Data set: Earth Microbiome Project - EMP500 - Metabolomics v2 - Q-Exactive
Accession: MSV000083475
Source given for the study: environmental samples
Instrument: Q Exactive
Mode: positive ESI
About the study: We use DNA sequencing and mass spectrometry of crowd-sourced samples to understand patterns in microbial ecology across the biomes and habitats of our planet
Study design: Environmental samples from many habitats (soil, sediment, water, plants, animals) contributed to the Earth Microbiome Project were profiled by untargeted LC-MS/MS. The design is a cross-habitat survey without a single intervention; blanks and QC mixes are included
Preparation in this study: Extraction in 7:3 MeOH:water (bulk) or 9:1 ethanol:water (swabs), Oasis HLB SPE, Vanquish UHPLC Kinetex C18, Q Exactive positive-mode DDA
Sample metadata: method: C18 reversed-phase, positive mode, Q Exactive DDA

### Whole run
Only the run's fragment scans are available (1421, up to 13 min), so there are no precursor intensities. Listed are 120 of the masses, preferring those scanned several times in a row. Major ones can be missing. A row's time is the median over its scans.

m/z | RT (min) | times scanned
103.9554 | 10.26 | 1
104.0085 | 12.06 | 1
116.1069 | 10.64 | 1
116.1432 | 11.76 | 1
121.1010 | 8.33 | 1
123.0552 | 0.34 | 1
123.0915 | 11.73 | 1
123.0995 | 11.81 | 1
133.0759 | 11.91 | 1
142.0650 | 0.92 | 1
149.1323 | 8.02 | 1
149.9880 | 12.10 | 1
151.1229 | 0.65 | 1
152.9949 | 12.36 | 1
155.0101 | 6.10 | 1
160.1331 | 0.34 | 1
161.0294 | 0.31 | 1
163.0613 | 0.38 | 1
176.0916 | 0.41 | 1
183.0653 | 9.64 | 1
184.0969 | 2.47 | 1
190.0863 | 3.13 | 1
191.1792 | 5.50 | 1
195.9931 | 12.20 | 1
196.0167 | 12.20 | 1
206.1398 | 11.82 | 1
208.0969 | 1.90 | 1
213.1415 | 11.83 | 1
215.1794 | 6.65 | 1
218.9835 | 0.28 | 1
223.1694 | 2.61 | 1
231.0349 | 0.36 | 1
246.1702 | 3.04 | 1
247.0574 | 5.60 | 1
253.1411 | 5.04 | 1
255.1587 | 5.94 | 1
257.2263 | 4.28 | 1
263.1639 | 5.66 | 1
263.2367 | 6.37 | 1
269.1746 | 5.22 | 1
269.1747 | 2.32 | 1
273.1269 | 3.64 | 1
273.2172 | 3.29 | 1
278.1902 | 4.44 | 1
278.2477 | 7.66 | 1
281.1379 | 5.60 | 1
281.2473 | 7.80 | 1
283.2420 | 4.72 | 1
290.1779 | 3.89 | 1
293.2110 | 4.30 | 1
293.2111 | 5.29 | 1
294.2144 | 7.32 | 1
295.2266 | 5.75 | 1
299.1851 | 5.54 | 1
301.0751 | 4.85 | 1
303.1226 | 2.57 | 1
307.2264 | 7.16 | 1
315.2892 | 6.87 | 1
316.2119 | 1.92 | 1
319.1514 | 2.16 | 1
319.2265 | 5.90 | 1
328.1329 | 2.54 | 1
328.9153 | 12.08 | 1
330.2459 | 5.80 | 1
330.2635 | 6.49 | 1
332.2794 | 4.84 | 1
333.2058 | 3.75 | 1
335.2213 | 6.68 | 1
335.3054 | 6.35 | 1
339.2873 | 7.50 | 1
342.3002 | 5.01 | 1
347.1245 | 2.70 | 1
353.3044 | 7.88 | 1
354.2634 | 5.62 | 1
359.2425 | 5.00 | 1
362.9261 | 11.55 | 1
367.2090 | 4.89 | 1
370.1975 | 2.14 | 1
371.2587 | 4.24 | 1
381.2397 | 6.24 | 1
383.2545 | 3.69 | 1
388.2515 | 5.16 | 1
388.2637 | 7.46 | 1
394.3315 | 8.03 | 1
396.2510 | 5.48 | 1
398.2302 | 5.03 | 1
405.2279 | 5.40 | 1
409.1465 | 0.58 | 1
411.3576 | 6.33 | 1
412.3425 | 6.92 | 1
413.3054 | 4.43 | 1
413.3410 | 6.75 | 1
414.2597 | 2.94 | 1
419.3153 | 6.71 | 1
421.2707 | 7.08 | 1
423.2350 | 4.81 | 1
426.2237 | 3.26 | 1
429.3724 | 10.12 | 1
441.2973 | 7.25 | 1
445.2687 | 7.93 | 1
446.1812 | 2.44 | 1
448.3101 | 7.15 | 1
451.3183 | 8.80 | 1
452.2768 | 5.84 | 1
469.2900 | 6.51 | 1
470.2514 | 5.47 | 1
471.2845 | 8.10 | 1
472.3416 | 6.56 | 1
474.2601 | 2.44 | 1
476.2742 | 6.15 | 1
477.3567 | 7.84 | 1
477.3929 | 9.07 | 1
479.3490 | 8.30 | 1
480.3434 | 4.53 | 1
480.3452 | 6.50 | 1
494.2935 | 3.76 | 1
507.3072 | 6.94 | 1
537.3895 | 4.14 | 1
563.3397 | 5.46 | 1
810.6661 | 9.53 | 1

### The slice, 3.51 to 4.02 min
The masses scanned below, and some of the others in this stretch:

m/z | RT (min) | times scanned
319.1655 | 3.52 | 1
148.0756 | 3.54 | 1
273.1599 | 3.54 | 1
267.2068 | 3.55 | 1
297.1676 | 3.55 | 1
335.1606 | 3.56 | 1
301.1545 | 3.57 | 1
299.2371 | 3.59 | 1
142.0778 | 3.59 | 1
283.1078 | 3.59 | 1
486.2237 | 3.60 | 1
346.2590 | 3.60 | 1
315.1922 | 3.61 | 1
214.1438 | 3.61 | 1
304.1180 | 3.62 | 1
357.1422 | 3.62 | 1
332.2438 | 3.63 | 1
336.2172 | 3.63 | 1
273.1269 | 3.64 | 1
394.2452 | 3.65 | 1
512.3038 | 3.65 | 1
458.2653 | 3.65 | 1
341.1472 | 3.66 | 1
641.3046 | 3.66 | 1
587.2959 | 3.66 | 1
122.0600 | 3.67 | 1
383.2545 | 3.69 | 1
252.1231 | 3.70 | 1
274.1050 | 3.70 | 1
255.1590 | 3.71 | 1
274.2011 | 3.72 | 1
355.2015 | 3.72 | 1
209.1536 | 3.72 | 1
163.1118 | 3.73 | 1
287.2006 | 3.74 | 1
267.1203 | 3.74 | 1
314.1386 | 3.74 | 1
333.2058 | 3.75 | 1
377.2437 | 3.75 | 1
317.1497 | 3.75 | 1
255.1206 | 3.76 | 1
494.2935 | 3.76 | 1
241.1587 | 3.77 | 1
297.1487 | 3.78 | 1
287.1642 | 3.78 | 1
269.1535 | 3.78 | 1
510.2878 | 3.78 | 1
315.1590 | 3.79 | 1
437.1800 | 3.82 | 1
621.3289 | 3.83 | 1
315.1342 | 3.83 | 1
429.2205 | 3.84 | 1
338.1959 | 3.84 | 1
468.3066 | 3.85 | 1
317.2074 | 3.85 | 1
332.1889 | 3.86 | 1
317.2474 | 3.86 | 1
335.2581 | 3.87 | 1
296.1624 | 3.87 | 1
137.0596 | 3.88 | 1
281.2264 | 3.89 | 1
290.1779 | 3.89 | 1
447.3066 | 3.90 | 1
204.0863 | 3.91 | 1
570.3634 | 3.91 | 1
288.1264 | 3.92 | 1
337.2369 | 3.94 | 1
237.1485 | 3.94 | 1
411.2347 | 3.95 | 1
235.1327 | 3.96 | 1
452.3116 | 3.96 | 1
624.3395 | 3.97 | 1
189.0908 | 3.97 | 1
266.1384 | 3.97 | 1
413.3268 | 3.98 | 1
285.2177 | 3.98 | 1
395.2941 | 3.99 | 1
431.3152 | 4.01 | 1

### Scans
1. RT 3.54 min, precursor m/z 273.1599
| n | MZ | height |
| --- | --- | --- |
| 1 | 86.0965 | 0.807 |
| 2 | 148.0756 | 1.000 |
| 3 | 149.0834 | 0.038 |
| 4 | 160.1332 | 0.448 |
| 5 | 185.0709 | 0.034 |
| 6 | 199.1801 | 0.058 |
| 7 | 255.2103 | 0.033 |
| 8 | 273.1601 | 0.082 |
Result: Tentative composition C16H21N2O2+. This scan alone may not settle the call. (p = 0.69).
Fragment ions: 273.1601 = C16H21N2O2+ precursor | 148.0756 = C9H10NO+ | 86.0965 = C5H12N+

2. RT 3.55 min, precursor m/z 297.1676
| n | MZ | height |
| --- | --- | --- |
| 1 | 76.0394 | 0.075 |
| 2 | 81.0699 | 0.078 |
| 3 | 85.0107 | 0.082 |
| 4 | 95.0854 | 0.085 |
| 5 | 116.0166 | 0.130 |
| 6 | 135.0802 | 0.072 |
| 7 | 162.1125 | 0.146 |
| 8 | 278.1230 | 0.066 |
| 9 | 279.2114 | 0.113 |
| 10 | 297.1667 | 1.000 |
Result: Fragments with one fitting formula: 162.1125 C7H16NO3+, 135.0802 C9H11O+, 95.0854 C7H11+, 81.0699 C6H9+, 76.0394 C2H6NO2+. Formula: undetermined. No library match.

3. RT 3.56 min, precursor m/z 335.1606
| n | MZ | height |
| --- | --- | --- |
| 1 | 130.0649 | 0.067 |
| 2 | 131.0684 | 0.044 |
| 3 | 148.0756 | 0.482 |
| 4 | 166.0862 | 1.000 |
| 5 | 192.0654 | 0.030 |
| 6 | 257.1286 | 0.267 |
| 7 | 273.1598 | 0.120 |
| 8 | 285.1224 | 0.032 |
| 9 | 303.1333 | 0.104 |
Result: Tentative composition C17H23N2O5+. Another ion of the same compound would help confirm this. (p = 0.53).
Fragment ions: 303.1333 = C16H19N2O4+ (loss of CH4O) | 273.1598 = C16H21N2O2+ (loss of CH2O3) | 257.1286 = C15H17N2O2+ (loss of C2H6O3) | 166.0862 = C9H12NO2+ | 148.0756 = C9H10NO+ | 130.0649 = C9H8N+

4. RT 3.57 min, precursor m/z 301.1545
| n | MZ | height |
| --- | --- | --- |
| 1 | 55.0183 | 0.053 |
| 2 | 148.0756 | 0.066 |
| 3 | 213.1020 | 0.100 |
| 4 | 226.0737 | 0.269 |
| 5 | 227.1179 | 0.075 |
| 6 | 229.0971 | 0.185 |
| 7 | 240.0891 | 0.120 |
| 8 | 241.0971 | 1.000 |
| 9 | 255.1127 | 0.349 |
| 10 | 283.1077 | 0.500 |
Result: Tentative composition C17H21N2O3+. (p = 0.66).
Fragment ions: 255.1127 = C15H15N2O2+ (loss of C2H6O) | 241.0971 = C14H13N2O2+ (loss of C3H8O) | 240.0891 = C14H12N2O2+• | 229.0971 = C13H13N2O2+ (loss of C4H8O) | 227.1179 = C14H15N2O+ (loss of C3H6O2) | 226.0737 = C13H10N2O2+• | 213.1020 = C13H13N2O+ (loss of C4H8O2) | 148.0756 = C9H10NO+ | 55.0183 = C3H3O+

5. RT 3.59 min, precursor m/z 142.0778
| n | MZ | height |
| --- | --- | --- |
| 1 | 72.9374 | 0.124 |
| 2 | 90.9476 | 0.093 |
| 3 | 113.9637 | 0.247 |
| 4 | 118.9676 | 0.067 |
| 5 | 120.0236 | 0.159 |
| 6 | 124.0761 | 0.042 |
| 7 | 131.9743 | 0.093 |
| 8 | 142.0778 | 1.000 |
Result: Reads as inorganic or metal-containing ion. (p = 0.80)

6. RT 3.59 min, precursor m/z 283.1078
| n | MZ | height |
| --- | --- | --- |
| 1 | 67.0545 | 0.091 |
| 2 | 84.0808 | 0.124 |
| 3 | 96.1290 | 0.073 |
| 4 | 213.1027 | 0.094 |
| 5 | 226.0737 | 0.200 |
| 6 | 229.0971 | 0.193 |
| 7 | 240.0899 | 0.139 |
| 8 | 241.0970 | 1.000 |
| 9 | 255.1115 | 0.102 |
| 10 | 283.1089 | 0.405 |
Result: Tentative composition C16H15N2O3+. Another ion of the same compound would help confirm this. (p = 0.64).
Fragment ions: 283.1089 = C16H15N2O3+ precursor | 241.0970 = C14H13N2O2+ (loss of C2H2O) | 240.0899 = C14H12N2O2+• | 229.0971 = C13H13N2O2+ (loss of C3H2O) | 226.0737 = C13H10N2O2+• | 213.1027 = C13H13N2O+ (loss of C3H2O2) | 67.0545 = C5H7+

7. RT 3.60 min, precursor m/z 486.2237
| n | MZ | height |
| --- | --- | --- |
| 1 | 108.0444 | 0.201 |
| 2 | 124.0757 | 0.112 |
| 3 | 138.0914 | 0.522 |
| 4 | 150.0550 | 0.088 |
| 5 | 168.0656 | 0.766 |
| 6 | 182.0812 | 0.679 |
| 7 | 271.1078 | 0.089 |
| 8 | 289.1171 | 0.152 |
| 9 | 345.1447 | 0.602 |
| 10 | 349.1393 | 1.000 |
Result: Fragments with one fitting formula: 168.0656 C8H10NO3+, 138.0914 C8H12NO+, 124.0757 C7H10NO+, 108.0444 C6H6NO+. Tentative formulas, best first: C25H32N3O7+ 0.17. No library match.

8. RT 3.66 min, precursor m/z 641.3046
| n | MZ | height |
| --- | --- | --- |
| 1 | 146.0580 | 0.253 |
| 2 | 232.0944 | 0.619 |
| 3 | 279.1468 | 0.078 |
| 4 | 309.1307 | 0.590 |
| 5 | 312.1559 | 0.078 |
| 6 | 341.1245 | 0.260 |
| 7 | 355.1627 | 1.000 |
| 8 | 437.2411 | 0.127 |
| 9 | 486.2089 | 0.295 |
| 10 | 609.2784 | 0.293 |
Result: Tentative composition C30H51NaO11P+. Another ion of the same compound would help confirm this. (p = 0.63).
Fragment ions: 609.2784 = C29H47NaO10P+ (loss of CH4O) | 437.2411 = C22H39NaO5P+ | 309.1307 = C14H22NaO6+

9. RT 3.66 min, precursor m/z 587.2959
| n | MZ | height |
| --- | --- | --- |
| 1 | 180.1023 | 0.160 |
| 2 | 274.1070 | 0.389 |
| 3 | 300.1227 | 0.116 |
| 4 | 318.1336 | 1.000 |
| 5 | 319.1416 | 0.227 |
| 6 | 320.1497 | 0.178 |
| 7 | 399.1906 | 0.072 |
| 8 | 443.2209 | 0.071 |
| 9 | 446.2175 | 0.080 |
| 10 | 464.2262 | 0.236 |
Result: Tentative formulas, best first: C31H43N2O9+ 0.28. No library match.

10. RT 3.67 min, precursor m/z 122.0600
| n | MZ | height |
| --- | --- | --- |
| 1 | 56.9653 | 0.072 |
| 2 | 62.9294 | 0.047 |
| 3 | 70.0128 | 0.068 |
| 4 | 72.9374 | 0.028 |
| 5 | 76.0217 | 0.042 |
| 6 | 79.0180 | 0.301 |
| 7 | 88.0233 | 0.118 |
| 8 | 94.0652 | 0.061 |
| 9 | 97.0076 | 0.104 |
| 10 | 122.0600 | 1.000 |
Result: Tentative composition C7H8NO+.

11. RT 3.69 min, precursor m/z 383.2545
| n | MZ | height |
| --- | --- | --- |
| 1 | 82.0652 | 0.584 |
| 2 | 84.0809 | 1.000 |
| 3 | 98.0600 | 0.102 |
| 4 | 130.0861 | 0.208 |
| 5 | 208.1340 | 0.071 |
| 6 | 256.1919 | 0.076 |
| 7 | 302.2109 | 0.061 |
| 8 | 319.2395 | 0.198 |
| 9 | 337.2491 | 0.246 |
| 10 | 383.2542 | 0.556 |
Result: Neutral losses: CH2O2 to 337.2491, CH2O2 + H2O to 319.2395. Tentative formulas, best first: C20H35N2O5+ 0.79. If right, neutral C20H34N2O5, [M+H]+. Assuming C20H35N2O5+: assigned product ions: 337.2491 C19H33N2O3+, 302.2109 C19H28NO2+, 208.1340 C12H18NO2+, 130.0861 C6H12NO2+, 98.0600 C5H8NO+, 84.0809 C5H10N+, 82.0652 C5H8N+. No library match.

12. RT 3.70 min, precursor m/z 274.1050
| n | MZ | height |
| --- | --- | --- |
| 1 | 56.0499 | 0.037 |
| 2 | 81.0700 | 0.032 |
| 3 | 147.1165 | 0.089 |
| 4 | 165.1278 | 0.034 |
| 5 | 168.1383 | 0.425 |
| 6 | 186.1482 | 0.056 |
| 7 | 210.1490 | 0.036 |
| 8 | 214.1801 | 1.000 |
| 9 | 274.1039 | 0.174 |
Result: Ion formula C13H17NNaO4+; adduct and structure open. Another ion of the same compound would help confirm this. Some main peaks are unassigned, so the spectrum may be mixed.

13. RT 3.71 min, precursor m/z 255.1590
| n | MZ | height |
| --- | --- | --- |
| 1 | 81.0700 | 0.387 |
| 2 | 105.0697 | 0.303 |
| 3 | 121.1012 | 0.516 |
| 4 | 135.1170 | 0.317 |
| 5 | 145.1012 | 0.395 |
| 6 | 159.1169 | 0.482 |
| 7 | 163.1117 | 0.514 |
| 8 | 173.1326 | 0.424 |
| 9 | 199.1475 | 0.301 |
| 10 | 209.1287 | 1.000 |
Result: Ion C14H23O4+, likely [M+H]+ of C14H22O4; structure open. (p = 0.78).
Fragment ions: 173.1326 = C13H17+ | 163.1117 = C11H15O+ (loss of C3H8O3) | 159.1169 = C12H15+ | 145.1012 = C11H13+ | 135.1170 = C10H15+ | 121.1012 = C9H13+ | 105.0697 = C8H9+ | 81.0700 = C6H9+

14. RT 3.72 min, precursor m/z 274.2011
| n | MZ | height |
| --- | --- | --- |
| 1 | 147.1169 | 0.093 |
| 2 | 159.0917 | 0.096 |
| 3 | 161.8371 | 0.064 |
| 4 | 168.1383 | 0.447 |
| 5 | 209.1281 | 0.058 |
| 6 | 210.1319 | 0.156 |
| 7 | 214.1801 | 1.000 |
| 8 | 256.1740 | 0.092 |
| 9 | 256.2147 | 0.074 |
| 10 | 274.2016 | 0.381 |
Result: Ion C14H28NO4+, likely [M+H]+ of C14H27NO4; structure open. (p = 0.78).
Structure candidates for C14H27NO4 [M+H]+, most likely first: 3-[2-carboxyethyl(octyl)amino]propanoic acid, CCCCCCCCN(CCC(=O)O)CCC(=O)O: 29% | none of these: 71%
Fragment ions: 274.2016 = C14H28NO4+ precursor | 214.1801 = C12H24NO2+ (loss of C2H4O2) | 168.1383 = C10H18NO+ | 147.1169 = C11H15+

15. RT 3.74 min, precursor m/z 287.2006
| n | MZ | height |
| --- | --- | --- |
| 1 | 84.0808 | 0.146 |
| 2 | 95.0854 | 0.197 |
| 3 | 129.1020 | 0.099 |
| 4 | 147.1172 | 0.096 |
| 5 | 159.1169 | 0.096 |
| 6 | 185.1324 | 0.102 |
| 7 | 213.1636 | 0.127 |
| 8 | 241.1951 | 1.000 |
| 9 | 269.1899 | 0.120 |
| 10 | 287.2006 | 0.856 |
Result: Neutral losses: H2O to 269.1899, CH2O2 to 241.1951. Fragments with one fitting formula: 159.1169 C12H15+, 147.1172 C11H15+, 95.0854 C7H11+, 84.0808 C5H10N+. Formula: undetermined. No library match.

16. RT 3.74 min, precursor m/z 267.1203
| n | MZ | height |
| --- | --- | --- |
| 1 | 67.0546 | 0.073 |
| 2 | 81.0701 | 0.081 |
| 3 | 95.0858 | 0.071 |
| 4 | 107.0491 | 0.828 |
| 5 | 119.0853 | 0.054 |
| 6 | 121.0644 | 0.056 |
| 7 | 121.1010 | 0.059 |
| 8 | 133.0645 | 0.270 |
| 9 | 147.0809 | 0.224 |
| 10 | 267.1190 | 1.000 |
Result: Tentative composition C12H20NaO5+. This spectrum alone may not be enough to confirm it. (p = 0.60).
Fragment ions: 267.1190 = C12H20NaO5+ precursor | 147.0809 = C10H11O+ | 133.0645 = C9H9O+ | 121.1010 = C9H13+ | 121.0644 = C8H9O+ | 119.0853 = C9H11+ | 107.0491 = C7H7O+ | 95.0858 = C7H11+ | 81.0701 = C6H9+ | 67.0546 = C5H7+

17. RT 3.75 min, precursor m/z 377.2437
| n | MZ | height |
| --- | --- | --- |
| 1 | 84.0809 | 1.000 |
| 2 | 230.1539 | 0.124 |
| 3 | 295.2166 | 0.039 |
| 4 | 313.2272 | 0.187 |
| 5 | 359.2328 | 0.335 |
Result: Tentative composition C21H33N2O4+. (p = 0.76).
Fragment ions: 359.2328 = C21H31N2O3+ (loss of H2O) | 313.2272 = C20H29N2O+ (loss of CH2O2 + H2O) | 230.1539 = C15H20NO+ | 84.0809 = C5H10N+

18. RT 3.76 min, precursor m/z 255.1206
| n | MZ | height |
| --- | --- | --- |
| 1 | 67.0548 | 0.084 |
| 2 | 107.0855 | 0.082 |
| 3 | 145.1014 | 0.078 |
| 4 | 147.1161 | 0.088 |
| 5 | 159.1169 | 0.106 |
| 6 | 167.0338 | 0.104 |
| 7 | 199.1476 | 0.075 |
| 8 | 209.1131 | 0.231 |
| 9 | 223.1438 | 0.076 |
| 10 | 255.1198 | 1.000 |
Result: Fragments with one fitting formula: 145.1014 C11H13+, 67.0548 C5H7+. Formula: undetermined. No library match.

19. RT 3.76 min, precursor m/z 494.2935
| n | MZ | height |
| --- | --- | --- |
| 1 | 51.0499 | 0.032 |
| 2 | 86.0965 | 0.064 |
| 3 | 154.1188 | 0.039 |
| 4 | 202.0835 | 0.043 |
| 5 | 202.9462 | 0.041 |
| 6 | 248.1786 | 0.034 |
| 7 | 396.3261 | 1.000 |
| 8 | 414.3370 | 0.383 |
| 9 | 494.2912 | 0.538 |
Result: Tentative composition C27H44NO5S+. (p = 0.74).
Fragment ions: 494.2912 = C27H44NO5S+ precursor | 414.3370 = C27H44NO2+ (loss of SO3) | 396.3261 = C27H42NO+ (loss of H2O4S) | 86.0965 = C5H12N+

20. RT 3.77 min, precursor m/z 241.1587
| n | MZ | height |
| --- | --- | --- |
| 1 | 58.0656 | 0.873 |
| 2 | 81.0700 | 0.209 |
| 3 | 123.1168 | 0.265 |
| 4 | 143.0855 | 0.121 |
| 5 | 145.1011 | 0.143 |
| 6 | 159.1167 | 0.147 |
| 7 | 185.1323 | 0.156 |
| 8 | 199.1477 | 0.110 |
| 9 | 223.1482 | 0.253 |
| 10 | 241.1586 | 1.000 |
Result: Neutral losses: H2O to 223.1482, C2H2O to 199.1477. Fragments with one fitting formula: 159.1167 C12H15+, 145.1011 C11H13+, 143.0855 C11H11+, 123.1168 C9H15+, 81.0700 C6H9+. Formula: undetermined. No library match.

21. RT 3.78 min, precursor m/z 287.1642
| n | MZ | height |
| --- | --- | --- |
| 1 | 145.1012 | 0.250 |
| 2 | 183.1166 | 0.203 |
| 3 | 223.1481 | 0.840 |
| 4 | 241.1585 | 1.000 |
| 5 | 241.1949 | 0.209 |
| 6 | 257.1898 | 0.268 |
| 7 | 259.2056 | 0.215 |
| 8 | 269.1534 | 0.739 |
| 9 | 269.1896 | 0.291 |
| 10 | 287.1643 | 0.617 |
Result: Neutral losses: H2O to 269.1534, CH2O2 to 241.1585, CH2O2 + H2O to 223.1481. Fragments with one fitting formula: 145.1012 C11H13+. Formula: undetermined. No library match.

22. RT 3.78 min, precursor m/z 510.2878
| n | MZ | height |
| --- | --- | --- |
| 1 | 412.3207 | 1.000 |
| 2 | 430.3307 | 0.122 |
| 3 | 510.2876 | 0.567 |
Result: Tentative composition C27H44NO6S+. (p = 0.63). Likely class: Steroids and steroid derivatives.
Fragment ions: 510.2876 = C27H44NO6S+ precursor | 430.3307 = C27H44NO3+ (loss of SO3) | 412.3207 = C27H42NO2+ (loss of H2O4S)

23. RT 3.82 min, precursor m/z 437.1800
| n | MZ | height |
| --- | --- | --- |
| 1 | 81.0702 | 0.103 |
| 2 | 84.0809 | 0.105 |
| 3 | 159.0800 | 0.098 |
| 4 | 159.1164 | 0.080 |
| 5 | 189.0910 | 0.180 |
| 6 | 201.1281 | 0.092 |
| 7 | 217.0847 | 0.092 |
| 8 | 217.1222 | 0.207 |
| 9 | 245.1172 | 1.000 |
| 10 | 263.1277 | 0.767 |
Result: Fragments with one fitting formula: 159.1164 C12H15+, 84.0809 C5H10N+, 81.0702 C6H9+. Formula: undetermined. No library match.

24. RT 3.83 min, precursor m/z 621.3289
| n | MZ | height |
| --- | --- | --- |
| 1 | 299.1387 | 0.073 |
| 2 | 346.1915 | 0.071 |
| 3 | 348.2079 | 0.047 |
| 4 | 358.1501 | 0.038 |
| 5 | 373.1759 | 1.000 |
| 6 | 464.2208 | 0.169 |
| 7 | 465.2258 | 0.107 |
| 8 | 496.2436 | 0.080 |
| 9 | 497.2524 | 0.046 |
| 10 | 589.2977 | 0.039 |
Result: Tentative composition C34H45N4O7+. This scan alone may not settle the call. (p = 0.73).
Fragment ions: 497.2524 = C29H37O7+ | 496.2436 = C27H34N3O6+ | 464.2208 = C31H30NO3+ | 373.1759 = C20H25N2O5+ | 346.1915 = C22H24N3O+ | 299.1387 = C17H19N2O3+

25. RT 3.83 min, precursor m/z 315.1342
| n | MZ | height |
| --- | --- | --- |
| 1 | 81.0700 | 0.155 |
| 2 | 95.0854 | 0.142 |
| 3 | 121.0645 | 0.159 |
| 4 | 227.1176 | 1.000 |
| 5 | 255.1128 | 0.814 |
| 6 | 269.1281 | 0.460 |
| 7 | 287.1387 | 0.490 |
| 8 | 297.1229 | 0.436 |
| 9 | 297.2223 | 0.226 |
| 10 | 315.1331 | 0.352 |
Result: Tentative composition C17H19N2O4+. This scan alone may not settle the call. (p = 0.73).
Structure candidates for C17H18N2O4 [M+H]+, most likely first: C=CC1=C(C)C(=O)NC1=Cc1[nH]c(C=O)c(CCC(=O)O)c1C: 11% | C=CC1=C(C)C(=Cc2[nH]c(C=O)c(CCC(=O)O)c2C)NC1=O: 6% | none of these: 83%
Fragment ions: 315.1331 = C17H19N2O4+ precursor | 297.1229 = C17H17N2O3+ (loss of H2O) | 287.1387 = C16H19N2O3+ (loss of CO) | 269.1281 = C16H17N2O2+ (loss of CH2O2) | 255.1128 = C15H15N2O2+ (loss of C2H4O2) | 227.1176 = C14H15N2O+ (loss of C3H4O3) | 121.0645 = C8H9O+ | 95.0854 = C7H11+ | 81.0700 = C6H9+

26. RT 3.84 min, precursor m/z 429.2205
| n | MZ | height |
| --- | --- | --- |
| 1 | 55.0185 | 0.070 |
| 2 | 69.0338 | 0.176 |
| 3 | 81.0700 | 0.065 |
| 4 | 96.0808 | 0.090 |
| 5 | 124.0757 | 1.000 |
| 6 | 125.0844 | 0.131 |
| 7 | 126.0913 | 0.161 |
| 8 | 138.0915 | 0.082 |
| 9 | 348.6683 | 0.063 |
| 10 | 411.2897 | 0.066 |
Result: Fragments with one fitting formula: 138.0915 C8H12NO+, 126.0913 C7H12NO+, 124.0757 C7H10NO+, 96.0808 C6H10N+, 81.0700 C6H9+, 69.0338 C4H5O+. Tentative formulas, best first: C24H33N2O3S+ 0.46. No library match.

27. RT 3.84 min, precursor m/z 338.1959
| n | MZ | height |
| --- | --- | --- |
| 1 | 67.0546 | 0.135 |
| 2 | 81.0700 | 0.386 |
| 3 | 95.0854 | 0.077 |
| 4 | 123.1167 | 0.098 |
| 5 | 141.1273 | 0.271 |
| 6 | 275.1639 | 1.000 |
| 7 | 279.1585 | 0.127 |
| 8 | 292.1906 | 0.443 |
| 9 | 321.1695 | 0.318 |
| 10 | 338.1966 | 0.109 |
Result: Ion formula C18H28NO5+; adduct and structure open. (p = 0.99). Likely class: Carboxylic acids and derivatives.
Fragment ions: 338.1966 = C18H28NO5+ precursor | 321.1695 = C18H25O5+ (loss of NH3) | 292.1906 = C17H26NO3+ (loss of CH2O2) | 279.1585 = C16H23O4+ (loss of C2H5NO) | 275.1639 = C17H23O3+ (loss of CH5NO2) | 141.1273 = C9H17O+ | 123.1167 = C9H15+ | 95.0854 = C7H11+ | 81.0700 = C6H9+ | 67.0546 = C5H7+

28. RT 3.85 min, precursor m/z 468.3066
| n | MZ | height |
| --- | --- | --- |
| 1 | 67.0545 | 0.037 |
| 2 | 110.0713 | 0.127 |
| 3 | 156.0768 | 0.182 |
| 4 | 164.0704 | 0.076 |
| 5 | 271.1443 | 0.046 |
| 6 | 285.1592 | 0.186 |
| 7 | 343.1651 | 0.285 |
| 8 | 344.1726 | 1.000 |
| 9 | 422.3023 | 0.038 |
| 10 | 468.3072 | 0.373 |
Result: Ion formula C24H42N3O6+; adduct and structure open. This scan alone may not settle the call. Some main peaks are unassigned, so the spectrum may be mixed.

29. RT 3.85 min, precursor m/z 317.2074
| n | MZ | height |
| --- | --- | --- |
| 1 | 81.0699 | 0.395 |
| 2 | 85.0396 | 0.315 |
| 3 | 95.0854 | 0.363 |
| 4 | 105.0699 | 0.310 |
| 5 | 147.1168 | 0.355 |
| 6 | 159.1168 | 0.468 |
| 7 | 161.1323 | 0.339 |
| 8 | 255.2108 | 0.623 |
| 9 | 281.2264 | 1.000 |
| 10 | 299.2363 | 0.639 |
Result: Fragments with one fitting formula: 161.1323 C12H17+, 147.1168 C11H15+, 105.0699 C8H9+, 95.0854 C7H11+, 85.0396 C3H5N2O+, 81.0699 C6H9+. Formula: undetermined. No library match.

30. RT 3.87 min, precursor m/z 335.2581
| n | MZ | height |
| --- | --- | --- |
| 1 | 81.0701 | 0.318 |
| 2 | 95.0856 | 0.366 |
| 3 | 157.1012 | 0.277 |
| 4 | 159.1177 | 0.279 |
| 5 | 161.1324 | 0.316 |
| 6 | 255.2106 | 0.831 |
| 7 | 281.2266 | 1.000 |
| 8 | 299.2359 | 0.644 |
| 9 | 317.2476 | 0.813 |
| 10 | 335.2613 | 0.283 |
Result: [M+H]+ of C21H34O3; a weak lead is 11-Keto-pregnanediol, CC(O)C1CCC2C3CCC4CC(O)CCC4(C)C3C(=O)CC12C or something close to it. (p = 0.62). Likely class: Steroids and steroid derivatives.
Fragment ions: 335.2613 = C21H35O3+ precursor | 317.2476 = C21H33O2+ (loss of H2O) | 299.2359 = C21H31O+ (loss of 2 H2O) | 281.2266 = C21H29+ (loss of 3 H2O) | 255.2106 = C19H27+ | 161.1324 = C12H17+ | 159.1177 = C12H15+ | 157.1012 = C12H13+ | 95.0856 = C7H11+ | 81.0701 = C6H9+

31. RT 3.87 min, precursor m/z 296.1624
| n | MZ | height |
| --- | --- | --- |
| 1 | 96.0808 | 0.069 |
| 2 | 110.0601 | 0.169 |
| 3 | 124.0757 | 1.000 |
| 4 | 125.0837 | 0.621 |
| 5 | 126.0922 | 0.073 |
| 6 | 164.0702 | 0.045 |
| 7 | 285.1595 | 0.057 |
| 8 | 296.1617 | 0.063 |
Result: Fragments with one fitting formula: 124.0757 C7H10NO+, 110.0601 C6H8NO+, 96.0808 C6H10N+. Tentative formulas, best first: C12H27NO5P+ 0.37. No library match.

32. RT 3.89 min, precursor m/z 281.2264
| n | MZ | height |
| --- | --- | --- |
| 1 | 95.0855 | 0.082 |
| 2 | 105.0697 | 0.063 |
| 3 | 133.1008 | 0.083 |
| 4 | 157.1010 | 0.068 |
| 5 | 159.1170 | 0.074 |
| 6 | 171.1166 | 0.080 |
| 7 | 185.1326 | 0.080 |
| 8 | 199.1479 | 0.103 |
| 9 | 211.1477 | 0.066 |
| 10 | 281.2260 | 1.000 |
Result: Fragments with one fitting formula: 171.1166 C13H15+, 159.1170 C12H15+, 157.1010 C12H13+, 133.1008 C10H13+, 105.0697 C8H9+, 95.0855 C7H11+. Formula: undetermined. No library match.

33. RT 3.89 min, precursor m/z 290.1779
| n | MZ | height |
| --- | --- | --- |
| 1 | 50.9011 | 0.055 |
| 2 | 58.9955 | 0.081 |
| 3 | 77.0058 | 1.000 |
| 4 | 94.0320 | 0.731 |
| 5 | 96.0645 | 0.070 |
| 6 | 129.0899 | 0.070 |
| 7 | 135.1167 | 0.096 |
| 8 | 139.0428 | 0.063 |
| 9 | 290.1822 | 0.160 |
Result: Tentative formulas, best first: C14H28NO3S+ 0.81. If right, neutral C14H27NO3S, [M+H]+. Assuming C14H28NO3S+: assigned product ions: 139.0428 C4H11O3S+, 135.1167 C10H15+, 94.0320 C2H8NOS+, 77.0058 C2H5OS+, 58.9955 C2H3S+. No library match.

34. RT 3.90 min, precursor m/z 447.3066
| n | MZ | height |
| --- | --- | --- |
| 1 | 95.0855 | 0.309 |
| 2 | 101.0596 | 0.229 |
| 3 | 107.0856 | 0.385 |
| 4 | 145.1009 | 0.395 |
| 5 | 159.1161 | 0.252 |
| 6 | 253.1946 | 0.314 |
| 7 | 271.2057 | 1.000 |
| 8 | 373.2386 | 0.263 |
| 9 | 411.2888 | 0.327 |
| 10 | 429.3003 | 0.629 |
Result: Fragments with one fitting formula: 145.1009 C11H13+, 107.0856 C8H11+, 101.0596 C5H9O2+, 95.0855 C7H11+. Formula: undetermined. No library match.

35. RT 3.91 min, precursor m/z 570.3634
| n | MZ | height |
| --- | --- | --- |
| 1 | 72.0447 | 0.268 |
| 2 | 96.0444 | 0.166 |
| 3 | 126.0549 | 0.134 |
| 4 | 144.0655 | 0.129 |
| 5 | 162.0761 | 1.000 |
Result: Ion formula C30H52NO9+; adduct and structure open. (p = 0.96). Likely class: Steroids and steroid derivatives.
Fragment ions: 162.0761 = C6H12NO4+ | 144.0655 = C6H10NO3+ | 126.0549 = C6H8NO2+ | 96.0444 = C5H6NO+ | 72.0447 = C3H6NO+

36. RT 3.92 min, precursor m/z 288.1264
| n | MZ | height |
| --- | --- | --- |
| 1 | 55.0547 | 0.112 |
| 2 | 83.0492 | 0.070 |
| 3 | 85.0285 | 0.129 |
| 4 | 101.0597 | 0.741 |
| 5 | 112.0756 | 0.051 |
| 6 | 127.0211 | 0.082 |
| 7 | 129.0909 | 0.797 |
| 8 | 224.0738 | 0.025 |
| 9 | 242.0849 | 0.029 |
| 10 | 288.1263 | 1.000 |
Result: Best formula C13H21NO4S as [M+H]+; not identified further.
Fragment ions: 288.1263 = C13H22NO4S+ precursor | 129.0909 = C7H13O2+ | 127.0211 = C6H7OS+ | 112.0756 = C6H10NO+ | 101.0597 = C5H9O2+ | 85.0285 = C4H5O2+ | 83.0492 = C5H7O+ | 55.0547 = C4H7+

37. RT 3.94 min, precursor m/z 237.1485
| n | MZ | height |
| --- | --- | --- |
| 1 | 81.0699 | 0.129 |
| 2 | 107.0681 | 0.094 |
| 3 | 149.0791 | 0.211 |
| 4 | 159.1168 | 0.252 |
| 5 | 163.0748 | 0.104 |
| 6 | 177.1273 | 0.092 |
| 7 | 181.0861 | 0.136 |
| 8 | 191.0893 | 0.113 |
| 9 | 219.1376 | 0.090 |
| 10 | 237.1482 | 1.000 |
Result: Neutral losses: H2O to 219.1376, C4H8 to 181.0861, C2H4O2 to 177.1273. Fragments with one fitting formula: 159.1168 C12H15+, 81.0699 C6H9+. Formula: undetermined. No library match.

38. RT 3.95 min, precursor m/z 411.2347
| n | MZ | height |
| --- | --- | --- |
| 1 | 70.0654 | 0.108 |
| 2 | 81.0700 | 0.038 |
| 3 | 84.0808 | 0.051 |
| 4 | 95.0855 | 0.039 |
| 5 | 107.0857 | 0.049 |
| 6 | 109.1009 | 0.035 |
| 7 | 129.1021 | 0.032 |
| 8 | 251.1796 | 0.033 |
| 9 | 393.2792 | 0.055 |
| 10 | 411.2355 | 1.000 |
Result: Fragments with one fitting formula: 129.1021 C6H13N2O+, 109.1009 C8H13+, 107.0857 C8H11+, 95.0855 C7H11+, 84.0808 C5H10N+, 81.0700 C6H9+, 70.0654 C4H8N+. Formula: undetermined. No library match.

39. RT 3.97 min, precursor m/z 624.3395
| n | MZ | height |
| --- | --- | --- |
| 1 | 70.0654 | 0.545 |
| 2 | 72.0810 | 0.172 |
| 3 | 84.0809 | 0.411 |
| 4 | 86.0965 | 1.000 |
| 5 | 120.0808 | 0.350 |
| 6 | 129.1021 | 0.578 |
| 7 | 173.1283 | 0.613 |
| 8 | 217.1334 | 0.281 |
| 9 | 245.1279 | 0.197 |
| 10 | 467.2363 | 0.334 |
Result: Ion C33H46N5O7+, likely [M+NH4]+ of C33H42N4O7; structure open. Another ion of the same compound would help confirm this. (p = 0.76).
Fragment ions: 467.2363 = C21H33N5O7+• | 245.1279 = C14H17N2O2+ | 217.1334 = C13H17N2O+ | 173.1283 = C8H17N2O2+ | 129.1021 = C6H13N2O+ | 120.0808 = C8H10N+ | 86.0965 = C5H12N+ | 84.0809 = C5H10N+ | 72.0810 = C4H10N+ | 70.0654 = C4H8N+

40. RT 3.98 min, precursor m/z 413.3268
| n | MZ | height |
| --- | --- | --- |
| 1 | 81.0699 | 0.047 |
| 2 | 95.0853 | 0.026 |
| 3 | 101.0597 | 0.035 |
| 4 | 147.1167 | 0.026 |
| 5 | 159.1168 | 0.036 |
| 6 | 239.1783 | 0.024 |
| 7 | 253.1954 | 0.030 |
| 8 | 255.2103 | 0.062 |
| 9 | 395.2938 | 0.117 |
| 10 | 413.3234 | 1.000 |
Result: Fragments with one fitting formula: 159.1168 C12H15+, 147.1167 C11H15+, 101.0597 C5H9O2+, 95.0853 C7H11+, 81.0699 C6H9+. Tentative formulas, best first: C25H41N4O+ 0.31. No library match.

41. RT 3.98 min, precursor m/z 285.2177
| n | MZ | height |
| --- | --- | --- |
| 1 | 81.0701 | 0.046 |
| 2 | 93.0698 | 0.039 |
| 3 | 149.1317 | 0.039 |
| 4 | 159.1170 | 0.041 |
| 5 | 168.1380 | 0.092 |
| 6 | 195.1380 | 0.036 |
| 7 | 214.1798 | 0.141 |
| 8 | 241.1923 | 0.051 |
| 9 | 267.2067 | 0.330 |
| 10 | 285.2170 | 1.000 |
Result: Neutral losses: H2O to 267.2067. Tentative formulas, best first: C15H29N2O3+ 0.90. If right, neutral C15H28N2O3, [M+H]+. Assuming C15H29N2O3+: fragment formulas: 267.2067 C15H27N2O2+, 214.1798 C12H24NO2+, 195.1380 C12H19O2+, 168.1380 C10H18NO+, 159.1170 C12H15+, 149.1317 C11H17+, 93.0698 C7H9+, 81.0701 C6H9+. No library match.

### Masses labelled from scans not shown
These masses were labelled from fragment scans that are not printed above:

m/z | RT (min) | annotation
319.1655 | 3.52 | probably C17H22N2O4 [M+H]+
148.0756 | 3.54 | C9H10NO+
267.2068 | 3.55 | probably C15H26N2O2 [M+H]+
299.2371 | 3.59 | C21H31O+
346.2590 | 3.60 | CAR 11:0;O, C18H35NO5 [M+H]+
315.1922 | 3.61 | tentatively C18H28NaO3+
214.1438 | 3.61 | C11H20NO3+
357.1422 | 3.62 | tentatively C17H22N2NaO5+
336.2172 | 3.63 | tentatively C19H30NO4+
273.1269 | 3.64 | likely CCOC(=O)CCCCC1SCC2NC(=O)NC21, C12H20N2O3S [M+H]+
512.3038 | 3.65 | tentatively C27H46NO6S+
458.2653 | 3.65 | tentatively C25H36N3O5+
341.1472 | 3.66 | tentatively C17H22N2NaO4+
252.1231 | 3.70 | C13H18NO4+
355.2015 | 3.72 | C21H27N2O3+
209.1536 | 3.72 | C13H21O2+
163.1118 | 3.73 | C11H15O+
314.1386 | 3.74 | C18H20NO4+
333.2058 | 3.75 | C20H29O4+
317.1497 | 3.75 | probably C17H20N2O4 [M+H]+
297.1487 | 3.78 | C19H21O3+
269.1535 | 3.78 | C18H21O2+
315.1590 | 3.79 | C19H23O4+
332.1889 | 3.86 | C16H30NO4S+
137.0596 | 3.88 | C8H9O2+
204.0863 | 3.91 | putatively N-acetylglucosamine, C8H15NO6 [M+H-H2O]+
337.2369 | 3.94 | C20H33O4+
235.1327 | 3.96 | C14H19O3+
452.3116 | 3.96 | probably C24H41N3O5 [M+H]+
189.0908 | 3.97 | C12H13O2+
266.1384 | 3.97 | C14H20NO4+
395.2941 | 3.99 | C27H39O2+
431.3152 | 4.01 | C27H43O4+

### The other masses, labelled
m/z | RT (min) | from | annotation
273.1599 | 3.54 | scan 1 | tentatively C16H21N2O2+
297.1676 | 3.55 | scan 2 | not assigned
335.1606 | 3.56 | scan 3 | tentatively C17H23N2O5+
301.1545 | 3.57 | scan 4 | tentatively C17H21N2O3+
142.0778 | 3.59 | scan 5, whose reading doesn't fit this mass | not assigned
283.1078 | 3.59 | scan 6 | tentatively C16H15N2O3+
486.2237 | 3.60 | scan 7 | not assigned
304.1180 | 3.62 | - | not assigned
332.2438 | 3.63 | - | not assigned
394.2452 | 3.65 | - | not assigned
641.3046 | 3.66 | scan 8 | tentatively C30H51NaO11P+
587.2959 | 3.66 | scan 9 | not assigned
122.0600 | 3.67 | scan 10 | tentatively C7H8NO+
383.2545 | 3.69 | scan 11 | not assigned
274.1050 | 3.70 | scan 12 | probably C13H17NNaO4+ (the spectrum may be mixed)
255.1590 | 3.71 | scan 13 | probably C14H22O4 [M+H]+
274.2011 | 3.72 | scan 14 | probably C14H27NO4 [M+H]+
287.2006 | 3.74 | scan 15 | not assigned
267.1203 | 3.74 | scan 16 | tentatively C12H20NaO5+
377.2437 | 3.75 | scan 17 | tentatively C21H33N2O4+
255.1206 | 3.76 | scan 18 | not assigned
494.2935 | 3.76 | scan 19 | tentatively C27H44NO5S+
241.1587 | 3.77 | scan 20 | not assigned
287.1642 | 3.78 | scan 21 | not assigned
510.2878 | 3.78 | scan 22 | tentatively C27H44NO6S+
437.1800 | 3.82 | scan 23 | not assigned
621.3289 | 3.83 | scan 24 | tentatively C34H45N4O7+
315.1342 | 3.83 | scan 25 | tentatively C17H19N2O4+
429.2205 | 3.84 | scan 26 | not assigned
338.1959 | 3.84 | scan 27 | C18H28NO5+
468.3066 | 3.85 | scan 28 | probably C24H42N3O6+ (the spectrum may be mixed)
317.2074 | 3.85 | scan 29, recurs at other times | not assigned (perhaps background, or a peak's tail)
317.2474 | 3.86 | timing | probably [M+H-H2O]+ of the molecule that gives 335.2581 (tentatively 11-Keto-pregnanediol or an isomer)
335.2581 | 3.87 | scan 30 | tentatively 11-Keto-pregnanediol or an isomer, C21H34O3 [M+H]+
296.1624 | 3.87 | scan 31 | not assigned
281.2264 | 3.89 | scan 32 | not assigned
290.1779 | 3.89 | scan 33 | not assigned
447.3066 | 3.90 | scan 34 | not assigned
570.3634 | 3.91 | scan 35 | C30H52NO9+
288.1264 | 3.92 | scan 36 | probably C13H21NO4S [M+H]+
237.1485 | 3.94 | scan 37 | not assigned
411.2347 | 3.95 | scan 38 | not assigned
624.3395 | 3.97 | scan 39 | probably C33H42N4O7 [M+NH4]+
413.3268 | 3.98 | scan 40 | not assigned
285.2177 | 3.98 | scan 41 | not assigned

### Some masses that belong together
- At 3.87 min, 2 masses probably come from one molecule, tentatively 11-Keto-pregnanediol or an isomer (C21H34O3): 335.2581 [M+H]+ and 317.2474 [M+H-H2O]+.